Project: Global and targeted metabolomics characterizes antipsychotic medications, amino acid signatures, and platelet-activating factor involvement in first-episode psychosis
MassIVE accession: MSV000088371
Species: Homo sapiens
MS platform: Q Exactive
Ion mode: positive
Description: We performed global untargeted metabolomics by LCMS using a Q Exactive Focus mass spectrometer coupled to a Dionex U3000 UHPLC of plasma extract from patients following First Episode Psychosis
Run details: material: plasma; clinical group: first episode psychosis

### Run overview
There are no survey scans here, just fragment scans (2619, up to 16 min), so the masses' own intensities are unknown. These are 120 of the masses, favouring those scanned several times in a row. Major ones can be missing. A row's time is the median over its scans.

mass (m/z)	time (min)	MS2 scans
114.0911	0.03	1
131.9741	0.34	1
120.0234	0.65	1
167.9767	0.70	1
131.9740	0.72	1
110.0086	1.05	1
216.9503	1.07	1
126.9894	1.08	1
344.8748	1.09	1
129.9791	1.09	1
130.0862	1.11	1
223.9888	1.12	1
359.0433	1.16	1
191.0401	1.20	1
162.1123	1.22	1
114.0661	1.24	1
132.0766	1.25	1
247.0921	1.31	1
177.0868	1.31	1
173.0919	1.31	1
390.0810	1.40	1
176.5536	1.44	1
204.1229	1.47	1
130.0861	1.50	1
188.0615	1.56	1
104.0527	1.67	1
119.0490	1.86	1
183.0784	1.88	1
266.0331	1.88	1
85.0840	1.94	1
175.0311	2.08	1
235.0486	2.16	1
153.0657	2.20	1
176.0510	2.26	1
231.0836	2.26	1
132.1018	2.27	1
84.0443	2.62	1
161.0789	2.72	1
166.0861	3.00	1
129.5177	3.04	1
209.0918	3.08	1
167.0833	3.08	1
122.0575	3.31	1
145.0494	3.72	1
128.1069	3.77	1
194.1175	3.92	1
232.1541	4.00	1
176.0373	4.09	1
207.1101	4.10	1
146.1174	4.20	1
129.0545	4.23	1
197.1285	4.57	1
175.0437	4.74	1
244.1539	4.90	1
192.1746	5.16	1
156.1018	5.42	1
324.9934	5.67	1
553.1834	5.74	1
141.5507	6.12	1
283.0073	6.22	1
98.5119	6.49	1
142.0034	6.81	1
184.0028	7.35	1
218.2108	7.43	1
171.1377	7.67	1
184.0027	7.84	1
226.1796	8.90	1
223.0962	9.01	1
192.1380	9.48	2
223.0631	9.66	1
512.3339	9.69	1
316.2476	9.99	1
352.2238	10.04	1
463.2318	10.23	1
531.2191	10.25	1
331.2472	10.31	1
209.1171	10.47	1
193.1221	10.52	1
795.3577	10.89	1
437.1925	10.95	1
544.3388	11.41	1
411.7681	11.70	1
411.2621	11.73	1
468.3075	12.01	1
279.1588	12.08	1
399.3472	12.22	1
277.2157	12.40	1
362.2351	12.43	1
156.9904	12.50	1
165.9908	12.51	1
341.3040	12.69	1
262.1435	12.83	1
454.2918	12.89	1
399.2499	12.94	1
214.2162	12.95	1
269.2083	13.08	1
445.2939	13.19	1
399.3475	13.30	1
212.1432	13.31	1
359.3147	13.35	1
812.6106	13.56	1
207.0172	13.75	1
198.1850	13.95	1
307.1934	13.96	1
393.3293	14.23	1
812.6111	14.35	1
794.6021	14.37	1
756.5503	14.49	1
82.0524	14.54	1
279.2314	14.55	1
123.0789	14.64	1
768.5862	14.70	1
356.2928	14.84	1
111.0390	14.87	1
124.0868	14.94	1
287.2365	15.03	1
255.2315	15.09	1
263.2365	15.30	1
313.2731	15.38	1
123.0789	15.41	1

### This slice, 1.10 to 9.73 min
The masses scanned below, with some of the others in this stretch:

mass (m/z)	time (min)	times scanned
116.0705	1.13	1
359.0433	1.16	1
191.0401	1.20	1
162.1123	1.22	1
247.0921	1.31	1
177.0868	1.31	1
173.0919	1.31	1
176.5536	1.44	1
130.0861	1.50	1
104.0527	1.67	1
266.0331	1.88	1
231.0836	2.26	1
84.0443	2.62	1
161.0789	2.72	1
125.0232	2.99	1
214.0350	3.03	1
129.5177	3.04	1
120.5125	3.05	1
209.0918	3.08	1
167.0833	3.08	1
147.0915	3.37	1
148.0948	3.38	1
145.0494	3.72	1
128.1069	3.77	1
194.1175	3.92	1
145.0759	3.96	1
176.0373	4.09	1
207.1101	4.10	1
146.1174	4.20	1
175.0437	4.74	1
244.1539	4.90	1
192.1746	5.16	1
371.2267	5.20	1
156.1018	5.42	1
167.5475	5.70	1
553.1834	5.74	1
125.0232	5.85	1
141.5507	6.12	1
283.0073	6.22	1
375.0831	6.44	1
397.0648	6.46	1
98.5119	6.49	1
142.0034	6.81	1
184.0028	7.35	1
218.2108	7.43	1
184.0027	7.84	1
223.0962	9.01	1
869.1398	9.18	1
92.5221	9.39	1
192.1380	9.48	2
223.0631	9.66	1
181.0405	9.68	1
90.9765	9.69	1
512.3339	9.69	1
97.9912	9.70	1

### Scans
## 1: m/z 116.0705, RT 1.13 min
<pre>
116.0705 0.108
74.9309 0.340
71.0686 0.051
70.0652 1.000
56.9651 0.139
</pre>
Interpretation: Likely formula C5H9NO2 ([M+H]+, ion C5H10NO2+). Class: Carboxylic acids and derivatives.
Peak formulas, by exact mass: 116.0705 C5H10NO2+ (precursor) | 70.0652 C4H8N+ (loss of CH2O2)
Structure candidates for C5H9NO2 [M+H]+, most likely first: Proline, O=C(O)C1CCCN1: 0.44 | 2-amino-3-methylbut-3-enoic acid, C=C(C)C(N)C(=O)O: 0.05 | none of these: 0.51

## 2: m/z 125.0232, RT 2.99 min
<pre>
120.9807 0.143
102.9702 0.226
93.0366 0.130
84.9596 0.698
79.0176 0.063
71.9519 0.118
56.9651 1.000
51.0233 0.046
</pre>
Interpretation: Reads as inorganic or metal-containing ion.

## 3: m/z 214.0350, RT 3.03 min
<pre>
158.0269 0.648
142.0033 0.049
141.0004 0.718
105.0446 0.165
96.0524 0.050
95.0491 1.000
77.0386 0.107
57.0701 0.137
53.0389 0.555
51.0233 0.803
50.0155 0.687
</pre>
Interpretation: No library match. No formula scored well. Small ions: 53.0389 C4H5+, 51.0233 C4H3+.

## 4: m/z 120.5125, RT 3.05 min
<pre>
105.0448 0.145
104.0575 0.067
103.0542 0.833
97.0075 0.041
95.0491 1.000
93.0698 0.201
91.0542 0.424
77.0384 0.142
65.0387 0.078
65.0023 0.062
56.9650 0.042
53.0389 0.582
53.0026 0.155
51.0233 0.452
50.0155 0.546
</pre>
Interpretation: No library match. No formula scored well.

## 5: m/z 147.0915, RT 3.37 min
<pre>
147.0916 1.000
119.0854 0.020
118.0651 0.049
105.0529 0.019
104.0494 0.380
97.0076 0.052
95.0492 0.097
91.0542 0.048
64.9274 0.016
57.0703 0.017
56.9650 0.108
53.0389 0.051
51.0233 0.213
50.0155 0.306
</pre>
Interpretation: [M+H]+ of C9H10N2; best candidate, uncertain: 2-Phenyl-2-imidazoline, c1ccc(C2=NCCN2)cc1.
Peak formulas, by exact mass: 147.0916 C9H11N2+ (precursor) | 118.0651 C8H8N+ (loss of CH3N) | 104.0494 C7H6N+ (loss of C2H5N) | 91.0542 C7H7+ (loss of C2H4N2) | 53.0389 C4H5+ (loss of C5H6N2) | 51.0233 C4H3+ (loss of C5H8N2) | 50.0155 C4H2+•
Structure candidates for C9H10N2 [M+H]+, most likely first: 2-Phenyl-2-imidazoline, c1ccc(C2=NCCN2)cc1: 0.67 | none of these: 0.33

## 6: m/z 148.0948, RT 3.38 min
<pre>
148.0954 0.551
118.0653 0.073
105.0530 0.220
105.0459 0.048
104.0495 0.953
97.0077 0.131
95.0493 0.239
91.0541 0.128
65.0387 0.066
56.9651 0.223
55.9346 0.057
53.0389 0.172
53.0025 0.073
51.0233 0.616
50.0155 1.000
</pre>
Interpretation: [M+H]+ of C9H10N2; best candidate, uncertain: 2-Phenyl-2-imidazoline, c1ccc(C2=NCCN2)cc1. The selected precursor is its M+1 isotope peak.

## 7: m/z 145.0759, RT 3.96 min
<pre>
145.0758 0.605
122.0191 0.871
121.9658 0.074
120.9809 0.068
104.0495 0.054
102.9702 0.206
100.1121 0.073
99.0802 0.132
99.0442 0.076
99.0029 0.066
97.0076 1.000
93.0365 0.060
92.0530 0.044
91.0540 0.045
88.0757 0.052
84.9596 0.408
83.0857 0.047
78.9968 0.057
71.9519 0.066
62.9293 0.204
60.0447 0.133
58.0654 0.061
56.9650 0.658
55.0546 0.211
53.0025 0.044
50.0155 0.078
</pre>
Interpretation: Ion formula probably C9H9N2+. The call may need more than this one scan. Much of the strong signal is not assigned to this ion.

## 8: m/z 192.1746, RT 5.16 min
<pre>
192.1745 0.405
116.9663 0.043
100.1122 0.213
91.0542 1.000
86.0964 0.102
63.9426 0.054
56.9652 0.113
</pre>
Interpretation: Likely Benzyl-triethylammonium, CC[N+](CC)(CC)Cc1ccccc1 (C13H22N, [M]+). Class: Benzene and substituted derivatives.
Peak formulas, by exact mass: 192.1745 C13H22N+ (precursor) | 100.1122 C6H14N+ (loss of C7H8) | 91.0542 C7H7+ benzyl/tropylium | 86.0964 C5H12N+ (loss of C8H10)
Structure candidates for C13H22N [M]+, most likely first: Benzyl-triethylammonium, CC[N+](CC)(CC)Cc1ccccc1: 0.72 | none of these: 0.28

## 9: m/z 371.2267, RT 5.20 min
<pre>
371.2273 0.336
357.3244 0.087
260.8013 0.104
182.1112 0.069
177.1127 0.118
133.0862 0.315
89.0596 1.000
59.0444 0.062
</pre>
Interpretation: Likely Octaethylene glycol, OCCOCCOCCOCCOCCOCCOCCOCCO (C16H34O9, [M+H]+). Class: Organooxygen compounds.
Peak formulas, by exact mass: 371.2273 C16H35O9+ (precursor) | 177.1127 C8H17O4+ (*CCOCCOCCOCCO) | 133.0862 C6H13O3+ (*CCOCCOCCO) | 89.0596 C4H9O2+ (*CCOCCO)
Structure candidates for C16H34O9 [M+H]+, most likely first: Octaethylene glycol, OCCOCCOCCOCCOCCOCCOCCOCCO: 0.89 | none of these: 0.11

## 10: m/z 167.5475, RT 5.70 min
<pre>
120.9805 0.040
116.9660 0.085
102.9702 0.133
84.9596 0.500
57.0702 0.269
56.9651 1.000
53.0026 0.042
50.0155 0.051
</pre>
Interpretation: Reads as inorganic or metal-containing ion.

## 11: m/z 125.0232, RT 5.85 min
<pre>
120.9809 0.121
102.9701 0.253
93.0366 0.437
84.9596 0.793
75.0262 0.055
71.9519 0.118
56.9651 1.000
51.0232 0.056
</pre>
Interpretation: Reads as inorganic or metal-containing ion.

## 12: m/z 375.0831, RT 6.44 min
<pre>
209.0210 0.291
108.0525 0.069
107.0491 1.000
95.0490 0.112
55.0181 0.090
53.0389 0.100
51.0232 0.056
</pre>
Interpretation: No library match. Formula candidates: C20H16NaO6+ 0.48. Small ions: 107.0491 C7H7O+, 95.0490 C6H7O+, 55.0181 C3H3O+, 53.0389 C4H5+, 51.0232 C4H3+.

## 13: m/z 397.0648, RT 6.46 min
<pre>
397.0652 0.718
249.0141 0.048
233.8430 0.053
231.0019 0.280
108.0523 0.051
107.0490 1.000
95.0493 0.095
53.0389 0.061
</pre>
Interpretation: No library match. No formula scored well. Small ions: 107.0490 C7H7O+, 95.0493 C6H7O+, 53.0389 C4H5+.

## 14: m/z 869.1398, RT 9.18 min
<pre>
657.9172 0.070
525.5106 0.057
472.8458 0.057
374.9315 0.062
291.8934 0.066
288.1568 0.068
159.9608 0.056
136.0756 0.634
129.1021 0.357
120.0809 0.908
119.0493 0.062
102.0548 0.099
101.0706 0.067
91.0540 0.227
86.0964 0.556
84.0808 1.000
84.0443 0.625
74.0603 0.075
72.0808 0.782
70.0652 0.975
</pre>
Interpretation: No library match. No formula scored well. Small ions: 136.0756 C8H10NO+, 129.1021 C6H13N2O+, 120.0809 C8H10N+, 102.0548 C4H8NO2+, 101.0706 C4H9N2O+, 91.0540 C7H7+, 86.0964 C5H12N+, 84.0808 C5H10N+, 84.0443 C4H6NO+, 74.0603 C3H8NO+, 72.0808 C4H10N+, 70.0652 C4H8N+. Commonly read as 136.0756 (tyrosine immonium), 120.0809 (phenylalanine immonium), 91.0540 (benzyl or tropylium), though other structures fit.

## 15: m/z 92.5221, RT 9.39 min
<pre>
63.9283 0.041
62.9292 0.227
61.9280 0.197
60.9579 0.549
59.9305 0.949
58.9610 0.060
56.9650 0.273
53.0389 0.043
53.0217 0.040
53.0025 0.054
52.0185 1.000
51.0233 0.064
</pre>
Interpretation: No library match. No formula scored well.

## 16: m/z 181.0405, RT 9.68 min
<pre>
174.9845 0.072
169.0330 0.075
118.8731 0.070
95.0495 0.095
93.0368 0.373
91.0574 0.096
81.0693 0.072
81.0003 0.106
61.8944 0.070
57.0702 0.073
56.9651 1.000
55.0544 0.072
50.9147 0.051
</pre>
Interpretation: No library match. No formula scored well. Small ions: 95.0495 C6H7O+, 81.0693 C6H9+, 55.0544 C4H7+.

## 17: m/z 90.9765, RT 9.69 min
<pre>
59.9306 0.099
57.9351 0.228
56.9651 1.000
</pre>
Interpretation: Reads as salt cluster ion.

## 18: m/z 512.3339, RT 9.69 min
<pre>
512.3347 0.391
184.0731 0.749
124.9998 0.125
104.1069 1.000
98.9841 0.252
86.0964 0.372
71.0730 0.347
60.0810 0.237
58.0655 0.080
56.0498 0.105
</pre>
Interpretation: Tentatively the lipid LPC 16:0;O (C24H50NO8P, [M+H]+).
Peak formulas, by exact mass: 512.3347 C24H51NO8P+ (precursor) | 184.0731 C5H15NO4P+ | 124.9998 C2H6O4P+ | 104.1069 C5H14NO+ | 98.9841 H4O4P+ | 86.0964 C5H12N+ | 60.0810 C3H10N+ | 58.0655 C3H8N+ | 56.0498 C3H6N+

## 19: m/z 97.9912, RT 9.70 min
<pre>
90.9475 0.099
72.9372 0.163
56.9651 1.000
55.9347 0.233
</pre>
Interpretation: Reads as inorganic or metal-containing ion.

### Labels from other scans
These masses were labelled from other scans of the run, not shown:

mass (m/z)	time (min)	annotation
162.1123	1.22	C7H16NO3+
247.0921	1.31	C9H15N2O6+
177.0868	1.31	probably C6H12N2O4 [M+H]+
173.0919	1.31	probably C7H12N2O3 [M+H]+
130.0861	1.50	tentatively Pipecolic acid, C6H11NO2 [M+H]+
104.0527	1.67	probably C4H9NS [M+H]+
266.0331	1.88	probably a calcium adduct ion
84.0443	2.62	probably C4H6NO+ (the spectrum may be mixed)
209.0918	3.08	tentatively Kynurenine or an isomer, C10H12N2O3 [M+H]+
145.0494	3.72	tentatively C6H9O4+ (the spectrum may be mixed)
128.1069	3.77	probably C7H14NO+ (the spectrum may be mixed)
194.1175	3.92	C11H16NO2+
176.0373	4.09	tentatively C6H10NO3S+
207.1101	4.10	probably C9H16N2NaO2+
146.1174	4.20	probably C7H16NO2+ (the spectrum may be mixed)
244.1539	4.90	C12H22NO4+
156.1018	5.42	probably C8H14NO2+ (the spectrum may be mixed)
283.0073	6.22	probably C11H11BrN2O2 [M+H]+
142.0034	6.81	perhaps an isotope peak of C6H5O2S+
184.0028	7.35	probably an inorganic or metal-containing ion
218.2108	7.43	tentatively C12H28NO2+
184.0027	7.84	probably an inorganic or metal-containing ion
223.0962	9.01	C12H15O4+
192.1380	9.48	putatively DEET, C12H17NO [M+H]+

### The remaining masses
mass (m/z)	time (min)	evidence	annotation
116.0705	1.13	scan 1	probably C5H9NO2 [M+H]+
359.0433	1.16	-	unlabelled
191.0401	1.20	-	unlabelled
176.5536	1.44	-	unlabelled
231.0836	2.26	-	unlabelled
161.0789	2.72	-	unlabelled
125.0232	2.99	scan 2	probably an inorganic or metal-containing ion
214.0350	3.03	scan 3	unlabelled
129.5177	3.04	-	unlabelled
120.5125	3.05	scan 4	unlabelled
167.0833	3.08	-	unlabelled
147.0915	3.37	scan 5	tentatively 2-Phenyl-2-imidazoline, C9H10N2 [M+H]+
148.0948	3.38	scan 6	perhaps an isotope peak of C9H11N2+
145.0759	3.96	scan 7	tentatively C9H9N2+ (the spectrum may be mixed)
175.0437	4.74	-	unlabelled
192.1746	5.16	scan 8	likely Benzyl-triethylammonium, C13H22N [M]+, usually a lab contaminant
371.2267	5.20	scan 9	likely Octaethylene glycol, C16H34O9 [M+H]+, usually a lab contaminant
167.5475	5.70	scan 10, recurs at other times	probably an inorganic or metal-containing ion (perhaps background, or a peak's tail)
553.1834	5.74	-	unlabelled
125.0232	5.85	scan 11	probably an inorganic or metal-containing ion
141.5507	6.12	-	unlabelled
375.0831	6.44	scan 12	unlabelled
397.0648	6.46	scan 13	unlabelled
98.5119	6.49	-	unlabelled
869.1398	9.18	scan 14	unlabelled
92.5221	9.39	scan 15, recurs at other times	unlabelled (perhaps background, or a peak's tail)
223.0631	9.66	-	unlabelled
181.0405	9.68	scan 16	unlabelled
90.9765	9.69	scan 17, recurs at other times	probably a salt cluster ion (perhaps background, or a peak's tail)
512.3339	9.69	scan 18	tentatively LPC 16:0;O, C24H50NO8P [M+H]+
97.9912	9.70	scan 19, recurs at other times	probably an inorganic or metal-containing ion (perhaps background, or a peak's tail)